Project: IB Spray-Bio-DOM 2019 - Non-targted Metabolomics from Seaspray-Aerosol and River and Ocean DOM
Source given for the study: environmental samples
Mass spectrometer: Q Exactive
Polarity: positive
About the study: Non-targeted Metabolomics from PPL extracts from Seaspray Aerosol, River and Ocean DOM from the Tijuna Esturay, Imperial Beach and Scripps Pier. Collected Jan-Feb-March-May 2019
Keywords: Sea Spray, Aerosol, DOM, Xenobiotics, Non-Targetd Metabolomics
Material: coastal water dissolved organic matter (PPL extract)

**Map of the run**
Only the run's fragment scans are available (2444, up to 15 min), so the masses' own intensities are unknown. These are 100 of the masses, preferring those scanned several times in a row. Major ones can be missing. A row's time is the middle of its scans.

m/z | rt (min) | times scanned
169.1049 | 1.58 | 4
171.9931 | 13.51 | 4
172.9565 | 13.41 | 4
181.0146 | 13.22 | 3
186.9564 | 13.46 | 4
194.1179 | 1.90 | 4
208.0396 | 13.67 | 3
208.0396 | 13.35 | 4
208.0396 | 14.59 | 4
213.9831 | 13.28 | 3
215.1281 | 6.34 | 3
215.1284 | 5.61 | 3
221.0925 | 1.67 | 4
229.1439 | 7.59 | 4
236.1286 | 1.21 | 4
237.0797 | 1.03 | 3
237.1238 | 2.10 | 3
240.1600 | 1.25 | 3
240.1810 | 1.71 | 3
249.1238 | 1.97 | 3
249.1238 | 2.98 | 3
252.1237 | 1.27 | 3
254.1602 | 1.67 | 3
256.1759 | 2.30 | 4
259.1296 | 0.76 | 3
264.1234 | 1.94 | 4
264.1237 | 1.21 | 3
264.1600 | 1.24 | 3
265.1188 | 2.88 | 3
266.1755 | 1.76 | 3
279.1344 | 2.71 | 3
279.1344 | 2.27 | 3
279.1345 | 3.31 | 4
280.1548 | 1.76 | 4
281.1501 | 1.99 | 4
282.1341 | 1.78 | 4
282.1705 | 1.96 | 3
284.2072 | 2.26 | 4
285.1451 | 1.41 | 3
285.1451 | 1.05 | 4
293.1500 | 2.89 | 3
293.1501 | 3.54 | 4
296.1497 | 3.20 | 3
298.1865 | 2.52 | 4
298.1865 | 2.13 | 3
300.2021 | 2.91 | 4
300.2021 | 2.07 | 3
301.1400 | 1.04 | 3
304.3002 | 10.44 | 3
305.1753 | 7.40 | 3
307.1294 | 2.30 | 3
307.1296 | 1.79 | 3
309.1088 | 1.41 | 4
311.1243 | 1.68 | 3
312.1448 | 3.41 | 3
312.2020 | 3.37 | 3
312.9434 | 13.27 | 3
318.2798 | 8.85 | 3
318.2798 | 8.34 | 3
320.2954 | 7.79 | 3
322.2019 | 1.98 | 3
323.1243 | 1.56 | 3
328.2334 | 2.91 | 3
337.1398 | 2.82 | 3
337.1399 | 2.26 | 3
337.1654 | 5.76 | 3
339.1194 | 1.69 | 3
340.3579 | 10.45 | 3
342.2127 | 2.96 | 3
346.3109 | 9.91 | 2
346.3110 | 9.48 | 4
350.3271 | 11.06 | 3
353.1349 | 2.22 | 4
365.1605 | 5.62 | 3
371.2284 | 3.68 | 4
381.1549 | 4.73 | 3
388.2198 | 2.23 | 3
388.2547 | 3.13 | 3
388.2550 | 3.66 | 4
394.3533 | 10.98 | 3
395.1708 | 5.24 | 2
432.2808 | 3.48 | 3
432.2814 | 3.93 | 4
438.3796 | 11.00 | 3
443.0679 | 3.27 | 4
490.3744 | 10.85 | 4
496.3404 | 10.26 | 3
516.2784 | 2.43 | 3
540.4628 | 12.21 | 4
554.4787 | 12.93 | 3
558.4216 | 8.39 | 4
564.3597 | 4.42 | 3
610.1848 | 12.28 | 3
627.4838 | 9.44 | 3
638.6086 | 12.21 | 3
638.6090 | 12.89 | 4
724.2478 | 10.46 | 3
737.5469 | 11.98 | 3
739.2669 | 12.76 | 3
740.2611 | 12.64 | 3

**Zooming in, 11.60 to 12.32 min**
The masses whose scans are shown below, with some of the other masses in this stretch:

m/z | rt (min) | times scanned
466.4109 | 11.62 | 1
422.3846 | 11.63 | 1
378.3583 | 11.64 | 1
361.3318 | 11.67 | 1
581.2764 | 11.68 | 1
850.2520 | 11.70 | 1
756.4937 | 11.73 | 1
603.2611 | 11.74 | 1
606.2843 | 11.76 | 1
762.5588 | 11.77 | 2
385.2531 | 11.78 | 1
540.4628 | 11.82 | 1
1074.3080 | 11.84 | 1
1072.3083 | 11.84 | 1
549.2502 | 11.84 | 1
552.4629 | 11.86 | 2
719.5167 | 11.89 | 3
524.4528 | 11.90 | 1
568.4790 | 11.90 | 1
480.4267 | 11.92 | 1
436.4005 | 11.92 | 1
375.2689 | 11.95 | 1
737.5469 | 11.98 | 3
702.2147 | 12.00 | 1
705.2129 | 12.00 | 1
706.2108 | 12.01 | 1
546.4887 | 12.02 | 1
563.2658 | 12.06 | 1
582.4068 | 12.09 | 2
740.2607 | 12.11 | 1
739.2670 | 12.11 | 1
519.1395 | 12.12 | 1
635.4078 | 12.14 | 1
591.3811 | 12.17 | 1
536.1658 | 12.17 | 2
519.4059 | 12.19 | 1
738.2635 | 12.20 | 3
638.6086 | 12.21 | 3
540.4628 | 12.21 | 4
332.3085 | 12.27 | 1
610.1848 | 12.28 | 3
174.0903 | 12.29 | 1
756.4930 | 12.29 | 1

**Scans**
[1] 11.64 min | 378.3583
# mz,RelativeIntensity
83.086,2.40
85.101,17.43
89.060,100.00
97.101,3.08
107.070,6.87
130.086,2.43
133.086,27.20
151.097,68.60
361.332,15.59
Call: Tentatively 2-[2-(2-pentadecoxyethoxy)ethoxy]ethanol, CCCCCCCCCCCCCCCOCCOCCOCCO or a related isomer (C21H44O4, [M+NH4]+). Confidence 0.66. Class: Organooxygen compounds.
Annotated peaks:
  85.101 C6H13+
  107.070 C4H11O3+
  151.097 C6H15O4+
  361.332 C21H45O4+

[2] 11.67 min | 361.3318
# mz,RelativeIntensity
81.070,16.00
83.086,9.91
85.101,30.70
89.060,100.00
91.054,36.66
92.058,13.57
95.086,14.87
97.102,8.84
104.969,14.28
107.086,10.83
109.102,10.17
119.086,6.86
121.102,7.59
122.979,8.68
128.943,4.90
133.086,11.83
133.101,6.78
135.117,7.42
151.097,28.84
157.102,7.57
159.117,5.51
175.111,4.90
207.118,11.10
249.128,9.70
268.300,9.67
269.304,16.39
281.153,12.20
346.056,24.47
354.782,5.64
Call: Elutes with scan 1, and together they fit one molecule, C21H44O4, as [M+NH4]+ there and [M+H]+ here. That would make the ion C21H45O4+.
Annotated peaks:
  81.070 C6H9+
  83.086 C6H11+
  85.101 C6H13+
  91.054 C7H7+
  95.086 C7H11+
  97.102 C7H13+
  107.086 C8H11+
  109.102 C8H13+
  119.086 C9H11+
  121.102 C9H13+
  133.101 C10H13+
  135.117 C10H15+
  151.097 C6H15O4+
Structure candidates for C21H44O4 [M+H]+, most likely first:
  2-[2-(2-pentadecoxyethoxy)ethoxy]ethanol, CCCCCCCCCCCCCCCOCCOCCOCCO (0.47)
  none of these (0.53)

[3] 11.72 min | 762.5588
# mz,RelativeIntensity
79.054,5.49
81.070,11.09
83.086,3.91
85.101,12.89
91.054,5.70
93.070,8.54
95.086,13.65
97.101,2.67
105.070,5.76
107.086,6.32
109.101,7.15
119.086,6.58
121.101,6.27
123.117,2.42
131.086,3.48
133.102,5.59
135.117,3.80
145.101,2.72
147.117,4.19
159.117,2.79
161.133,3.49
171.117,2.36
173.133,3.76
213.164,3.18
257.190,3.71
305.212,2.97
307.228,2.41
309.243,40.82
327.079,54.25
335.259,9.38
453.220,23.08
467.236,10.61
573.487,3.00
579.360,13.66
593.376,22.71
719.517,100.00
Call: Fragments with one fitting formula: 133.102 C10H13+, 121.101 C9H13+, 119.086 C9H11+, 109.101 C8H13+, 107.086 C8H11+, 105.070 C8H9+, 95.086 C7H11+, 93.070 C7H9+, 91.054 C7H7+, 85.101 C6H13+, 81.070 C6H9+, 79.054 C6H7+. No formula scored well. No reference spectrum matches.

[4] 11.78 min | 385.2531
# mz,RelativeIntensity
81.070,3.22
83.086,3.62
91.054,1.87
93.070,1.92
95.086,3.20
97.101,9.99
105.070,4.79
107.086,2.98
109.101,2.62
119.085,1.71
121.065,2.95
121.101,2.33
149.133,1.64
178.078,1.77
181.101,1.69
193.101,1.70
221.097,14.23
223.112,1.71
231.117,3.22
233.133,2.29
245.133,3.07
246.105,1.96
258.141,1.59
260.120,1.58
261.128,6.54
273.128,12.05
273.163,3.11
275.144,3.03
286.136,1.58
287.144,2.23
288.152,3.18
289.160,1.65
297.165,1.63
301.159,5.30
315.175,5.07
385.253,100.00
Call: Level 4: C28H33O+.
Annotated peaks:
  81.070 C6H9+
  83.086 C6H11+
  91.054 C7H7+
  93.070 C7H9+
  95.086 C7H11+
  97.101 C7H13+
  105.070 C8H9+
  107.086 C8H11+
  109.101 C8H13+
  119.085 C9H11+
  121.065 C8H9O+
  121.101 C9H13+
  149.133 C11H17+
  178.078 C14H10+•
  181.101 C14H13+
  193.101 C15H13+
  221.097 C16H13O+
  223.112 C16H15O+
  231.117 C18H15+
  233.133 C18H17+
  245.133 C19H17+
  246.105 C18H14O+•
  258.141 C20H18+•
  260.120 C19H16O+•
  261.128 C19H17O+
  273.128 C20H17O+
  273.163 C21H21+
  275.144 C20H19O+
  286.136 C21H18O+•
  287.144 C21H19O+
  288.152 C21H20O+•
  289.160 C21H21O+
  301.159 C22H21O+
  315.175 C23H23O+
  385.253 C28H33O+ precursor

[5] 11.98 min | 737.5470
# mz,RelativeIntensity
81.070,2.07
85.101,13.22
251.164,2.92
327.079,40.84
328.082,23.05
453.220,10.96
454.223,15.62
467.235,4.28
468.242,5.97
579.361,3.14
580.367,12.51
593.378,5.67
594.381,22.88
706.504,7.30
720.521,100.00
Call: Losses from the precursor: NH3 to 720.521. Fragments with one fitting formula: 85.101 C6H13+. No formula scored well. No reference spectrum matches.

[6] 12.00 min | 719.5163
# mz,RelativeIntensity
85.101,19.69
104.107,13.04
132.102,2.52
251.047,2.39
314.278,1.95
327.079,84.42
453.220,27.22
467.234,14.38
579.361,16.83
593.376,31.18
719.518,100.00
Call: Ion C46H72O4P+, likely [M+H]+ of C46H71O4P; structure open. Confidence 0.71.
Annotated peaks:
  85.101 C6H13+
  327.079 C18H16O4P+
  453.220 C27H34O4P+
  467.234 C28H36O4P+
  579.361 C36H52O4P+
  593.376 C37H54O4P+
  719.518 C46H72O4P+ precursor

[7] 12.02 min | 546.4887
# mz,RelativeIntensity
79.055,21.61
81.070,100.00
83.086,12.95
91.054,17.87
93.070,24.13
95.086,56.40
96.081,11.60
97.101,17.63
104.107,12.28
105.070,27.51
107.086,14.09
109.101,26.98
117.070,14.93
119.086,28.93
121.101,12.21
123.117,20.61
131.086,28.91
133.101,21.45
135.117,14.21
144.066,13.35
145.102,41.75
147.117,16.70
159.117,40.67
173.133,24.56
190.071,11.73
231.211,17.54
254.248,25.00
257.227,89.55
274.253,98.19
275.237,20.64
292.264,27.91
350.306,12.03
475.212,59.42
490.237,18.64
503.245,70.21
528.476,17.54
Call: Composition C35H64NO3+; not identified further. Confidence 0.97.
Annotated peaks:
  79.055 C6H7+
  81.070 C6H9+
  83.086 C6H11+
  91.054 C7H7+
  93.070 C7H9+
  95.086 C7H11+
  96.081 C6H10N+
  97.101 C7H13+
  104.107 C5H14NO+
  105.070 C8H9+
  107.086 C8H11+
  109.101 C8H13+
  117.070 C9H9+
  119.086 C9H11+
  121.101 C9H13+
  123.117 C9H15+
  131.086 C10H11+
  133.101 C10H13+
  135.117 C10H15+
  144.066 C6H10NO3+
  145.102 C11H13+
  147.117 C11H15+
  159.117 C12H15+
  173.133 C13H17+
  231.211 C17H27+
  254.248 C16H32NO+
  257.227 C19H29+
  274.253 C19H32N+
  275.237 C19H31O+
  292.264 C19H34NO+
  350.306 C22H40NO2+

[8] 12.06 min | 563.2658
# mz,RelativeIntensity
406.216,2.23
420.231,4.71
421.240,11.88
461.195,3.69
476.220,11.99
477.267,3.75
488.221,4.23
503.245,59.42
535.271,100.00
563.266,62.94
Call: Best ion formula, uncertain: C34H35N4O4+. Confidence 0.82. Class: Tetrapyrroles and derivatives.
Annotated peaks:
  421.240 C28H29N4+
  503.245 C32H31N4O2+
  535.271 C33H35N4O3+
  563.266 C34H35N4O4+ precursor
Structure candidates for C34H34N4O4 [M+H]+, most likely first:
  C=CC1=C(C)c2cc3[nH]c(cc4nc(cc5[nH]c(cc1n2)c(C)c5CCC(=O)O)C(CCOC=O)=C4C)c(C)c3C=C (0.20)
  none of these (0.80)

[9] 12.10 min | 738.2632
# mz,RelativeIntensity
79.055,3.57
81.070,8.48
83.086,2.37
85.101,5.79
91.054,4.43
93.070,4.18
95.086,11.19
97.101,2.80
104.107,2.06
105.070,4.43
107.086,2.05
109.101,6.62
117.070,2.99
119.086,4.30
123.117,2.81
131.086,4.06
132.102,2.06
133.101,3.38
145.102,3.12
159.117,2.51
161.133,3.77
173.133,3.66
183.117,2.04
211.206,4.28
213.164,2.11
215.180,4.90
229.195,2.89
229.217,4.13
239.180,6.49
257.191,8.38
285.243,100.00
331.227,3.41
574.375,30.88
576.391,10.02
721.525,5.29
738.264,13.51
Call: Fragments with one fitting formula: 109.101 C8H13+, 95.086 C7H11+, 85.101 C6H13+, 81.070 C6H9+. No formula scored well. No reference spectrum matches.

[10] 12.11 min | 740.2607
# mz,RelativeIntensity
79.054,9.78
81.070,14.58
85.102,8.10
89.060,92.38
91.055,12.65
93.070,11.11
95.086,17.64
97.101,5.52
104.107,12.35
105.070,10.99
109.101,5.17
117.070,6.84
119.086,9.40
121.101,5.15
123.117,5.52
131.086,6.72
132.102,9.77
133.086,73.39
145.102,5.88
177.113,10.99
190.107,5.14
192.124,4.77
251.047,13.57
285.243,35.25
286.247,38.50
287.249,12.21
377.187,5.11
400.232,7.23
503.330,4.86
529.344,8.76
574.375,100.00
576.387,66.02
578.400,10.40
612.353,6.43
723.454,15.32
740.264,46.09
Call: Fragments with one fitting formula: 145.102 C11H13+, 133.086 C6H13O3+, 132.102 C6H14NO2+, 131.086 C10H11+, 123.117 C9H15+, 121.101 C9H13+, 119.086 C9H11+, 117.070 C9H9+, 109.101 C8H13+, 105.070 C8H9+, 104.107 C5H14NO+, 97.101 C7H13+, 95.086 C7H11+, 93.070 C7H9+, 91.055 C7H7+, 89.060 C4H9O2+, 85.102 C6H13+, 81.070 C6H9+, 79.054 C6H7+. No formula scored well. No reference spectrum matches.

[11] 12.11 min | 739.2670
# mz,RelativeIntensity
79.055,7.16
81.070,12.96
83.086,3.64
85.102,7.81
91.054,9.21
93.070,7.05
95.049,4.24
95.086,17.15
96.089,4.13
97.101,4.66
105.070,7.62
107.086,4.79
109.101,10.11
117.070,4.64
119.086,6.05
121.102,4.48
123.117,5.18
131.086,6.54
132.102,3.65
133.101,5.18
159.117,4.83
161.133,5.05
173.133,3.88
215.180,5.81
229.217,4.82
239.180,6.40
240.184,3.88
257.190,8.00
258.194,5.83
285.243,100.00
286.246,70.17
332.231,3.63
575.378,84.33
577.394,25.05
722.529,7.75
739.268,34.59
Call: Fragments with one fitting formula: 161.133 C12H17+, 133.101 C10H13+, 131.086 C10H11+, 123.117 C9H15+, 119.086 C9H11+, 109.101 C8H13+, 105.070 C8H9+, 95.086 C7H11+, 93.070 C7H9+, 91.054 C7H7+, 85.102 C6H13+, 81.070 C6H9+, 79.055 C6H7+. No formula scored well. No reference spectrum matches.

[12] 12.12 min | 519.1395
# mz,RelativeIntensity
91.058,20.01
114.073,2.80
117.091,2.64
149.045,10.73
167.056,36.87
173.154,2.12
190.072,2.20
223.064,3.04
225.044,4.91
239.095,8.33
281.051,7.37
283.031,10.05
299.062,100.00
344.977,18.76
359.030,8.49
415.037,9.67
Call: Likely siloxane background ion. Confidence 0.95.

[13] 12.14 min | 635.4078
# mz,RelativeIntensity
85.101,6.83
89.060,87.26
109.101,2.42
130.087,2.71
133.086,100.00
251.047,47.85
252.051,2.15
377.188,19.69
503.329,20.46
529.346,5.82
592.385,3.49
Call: Fragments with one fitting formula: 133.086 C6H13O3+, 89.060 C4H9O2+, 85.101 C6H13+. No formula scored well. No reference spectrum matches.

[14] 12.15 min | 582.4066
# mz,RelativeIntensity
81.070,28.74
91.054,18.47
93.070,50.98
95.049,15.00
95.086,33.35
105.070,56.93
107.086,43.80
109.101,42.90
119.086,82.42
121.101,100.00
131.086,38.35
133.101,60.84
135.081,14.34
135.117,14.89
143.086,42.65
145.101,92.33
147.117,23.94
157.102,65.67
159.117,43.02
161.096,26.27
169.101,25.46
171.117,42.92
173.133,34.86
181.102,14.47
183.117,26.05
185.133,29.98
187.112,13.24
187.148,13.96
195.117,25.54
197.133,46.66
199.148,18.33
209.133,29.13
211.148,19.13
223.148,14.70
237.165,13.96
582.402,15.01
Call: Fragments with one fitting formula: 173.133 C13H17+, 171.117 C13H15+, 169.101 C13H13+, 159.117 C12H15+, 157.102 C12H13+, 147.117 C11H15+, 145.101 C11H13+, 143.086 C11H11+, 135.117 C10H15+, 135.081 C9H11O+, 133.101 C10H13+, 131.086 C10H11+, 121.101 C9H13+, 119.086 C9H11+, 109.101 C8H13+, 107.086 C8H11+, 105.070 C8H9+, 95.086 C7H11+, 95.049 C6H7O+, 93.070 C7H9+, 91.054 C7H7+, 81.070 C6H9+. No formula scored well. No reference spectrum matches.

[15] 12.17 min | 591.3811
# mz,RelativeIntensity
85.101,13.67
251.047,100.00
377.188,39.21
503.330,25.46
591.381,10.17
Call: Fragments with one fitting formula: 85.101 C6H13+. Formula candidates: C34H56O6P+, score 0.44. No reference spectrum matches.

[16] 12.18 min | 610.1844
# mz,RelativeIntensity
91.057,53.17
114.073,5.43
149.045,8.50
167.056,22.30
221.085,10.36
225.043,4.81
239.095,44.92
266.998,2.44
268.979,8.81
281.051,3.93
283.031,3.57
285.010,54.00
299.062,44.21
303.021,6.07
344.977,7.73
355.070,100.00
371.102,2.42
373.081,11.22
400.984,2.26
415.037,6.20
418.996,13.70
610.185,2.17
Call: Likely siloxane background ion. Confidence 0.95.

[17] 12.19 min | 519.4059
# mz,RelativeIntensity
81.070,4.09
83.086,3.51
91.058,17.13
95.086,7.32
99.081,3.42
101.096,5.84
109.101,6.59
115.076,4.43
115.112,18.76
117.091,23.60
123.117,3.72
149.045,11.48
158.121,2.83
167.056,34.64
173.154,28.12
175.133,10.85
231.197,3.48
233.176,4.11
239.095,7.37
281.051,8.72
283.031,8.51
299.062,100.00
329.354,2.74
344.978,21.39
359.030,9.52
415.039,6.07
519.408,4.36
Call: Likely siloxane background ion. Confidence 0.95.

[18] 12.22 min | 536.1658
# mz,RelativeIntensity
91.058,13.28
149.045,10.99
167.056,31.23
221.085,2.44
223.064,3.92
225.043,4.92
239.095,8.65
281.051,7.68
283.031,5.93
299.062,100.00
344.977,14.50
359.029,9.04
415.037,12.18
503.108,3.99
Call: Likely siloxane background ion. Confidence 0.95.

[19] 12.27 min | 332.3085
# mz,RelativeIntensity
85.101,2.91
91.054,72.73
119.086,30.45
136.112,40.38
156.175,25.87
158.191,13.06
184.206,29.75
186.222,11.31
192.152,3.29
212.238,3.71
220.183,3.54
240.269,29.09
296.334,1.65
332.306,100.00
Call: Fragments with one fitting formula: 158.191 C10H24N+, 156.175 C10H22N+, 119.086 C9H11+, 91.054 C7H7+. Formula candidates: C20H43ClN+, score 0.11. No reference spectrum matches.

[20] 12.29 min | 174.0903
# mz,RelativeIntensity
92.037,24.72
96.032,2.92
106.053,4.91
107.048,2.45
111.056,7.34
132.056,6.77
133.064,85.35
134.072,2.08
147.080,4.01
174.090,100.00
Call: Fragments with one fitting formula: 132.056 C7H6N3+. No formula scored well. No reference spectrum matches.

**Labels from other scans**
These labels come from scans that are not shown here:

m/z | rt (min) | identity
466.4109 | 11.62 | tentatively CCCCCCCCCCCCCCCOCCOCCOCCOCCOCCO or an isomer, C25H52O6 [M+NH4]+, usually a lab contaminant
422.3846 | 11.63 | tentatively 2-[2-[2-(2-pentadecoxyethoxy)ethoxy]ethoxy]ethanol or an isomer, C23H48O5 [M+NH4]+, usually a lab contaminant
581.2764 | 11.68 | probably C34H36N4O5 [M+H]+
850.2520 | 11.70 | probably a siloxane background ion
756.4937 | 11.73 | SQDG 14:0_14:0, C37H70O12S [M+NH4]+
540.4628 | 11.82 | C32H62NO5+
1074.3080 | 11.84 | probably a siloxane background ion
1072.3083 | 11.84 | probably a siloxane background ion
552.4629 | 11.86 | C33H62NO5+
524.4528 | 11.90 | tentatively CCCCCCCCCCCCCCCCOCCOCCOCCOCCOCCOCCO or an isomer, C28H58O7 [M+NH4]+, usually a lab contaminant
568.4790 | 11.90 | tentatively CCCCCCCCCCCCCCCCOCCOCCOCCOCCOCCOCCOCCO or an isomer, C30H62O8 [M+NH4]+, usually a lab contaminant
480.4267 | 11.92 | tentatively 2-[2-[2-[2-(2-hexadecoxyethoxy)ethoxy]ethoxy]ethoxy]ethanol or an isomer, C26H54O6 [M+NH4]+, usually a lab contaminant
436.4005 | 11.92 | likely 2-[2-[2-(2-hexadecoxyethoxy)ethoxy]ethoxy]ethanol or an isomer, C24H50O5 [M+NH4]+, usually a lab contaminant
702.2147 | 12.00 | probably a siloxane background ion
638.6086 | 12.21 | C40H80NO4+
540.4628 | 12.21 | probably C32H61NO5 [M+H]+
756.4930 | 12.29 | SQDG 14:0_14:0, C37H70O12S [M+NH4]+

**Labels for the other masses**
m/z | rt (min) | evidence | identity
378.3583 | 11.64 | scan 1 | tentatively 2-[2-(2-pentadecoxyethoxy)ethoxy]ethanol or an isomer, C21H44O4 [M+NH4]+, usually a lab contaminant
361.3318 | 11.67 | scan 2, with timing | probably [M+H]+ of the molecule that gives 378.3583 (tentatively 2-[2-(2-pentadecoxyethoxy)ethoxy]ethanol or an isomer), usually a lab contaminant
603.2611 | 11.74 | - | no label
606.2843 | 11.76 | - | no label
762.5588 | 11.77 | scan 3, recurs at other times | no label (perhaps background, or a peak's tail)
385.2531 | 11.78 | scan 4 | C28H33O+
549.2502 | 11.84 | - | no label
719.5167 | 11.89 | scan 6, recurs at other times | probably C46H71O4P [M+H]+ (perhaps background, or a peak's tail)
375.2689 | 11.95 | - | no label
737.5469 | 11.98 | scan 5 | no label
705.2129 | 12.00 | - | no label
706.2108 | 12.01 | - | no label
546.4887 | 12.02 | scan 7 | C35H64NO3+
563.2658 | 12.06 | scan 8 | tentatively C34H35N4O4+
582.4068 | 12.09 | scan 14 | no label
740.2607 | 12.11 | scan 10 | no label
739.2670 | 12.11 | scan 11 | no label
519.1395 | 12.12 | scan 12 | probably a siloxane background ion
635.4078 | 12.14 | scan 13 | no label
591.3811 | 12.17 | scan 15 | no label
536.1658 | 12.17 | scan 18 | probably a siloxane background ion
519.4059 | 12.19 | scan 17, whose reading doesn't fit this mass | no label
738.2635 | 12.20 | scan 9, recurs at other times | no label (perhaps background, or a peak's tail)
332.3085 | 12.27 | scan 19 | no label
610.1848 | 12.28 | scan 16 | probably a siloxane background ion
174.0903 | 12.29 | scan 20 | no label

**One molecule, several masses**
- At 11.64 min, 2 masses probably come from one molecule, tentatively 2-[2-(2-pentadecoxyethoxy)ethoxy]ethanol or an isomer (C21H44O4), usually a lab contaminant: 378.3583 [M+NH4]+ and 361.3318 [M+H]+.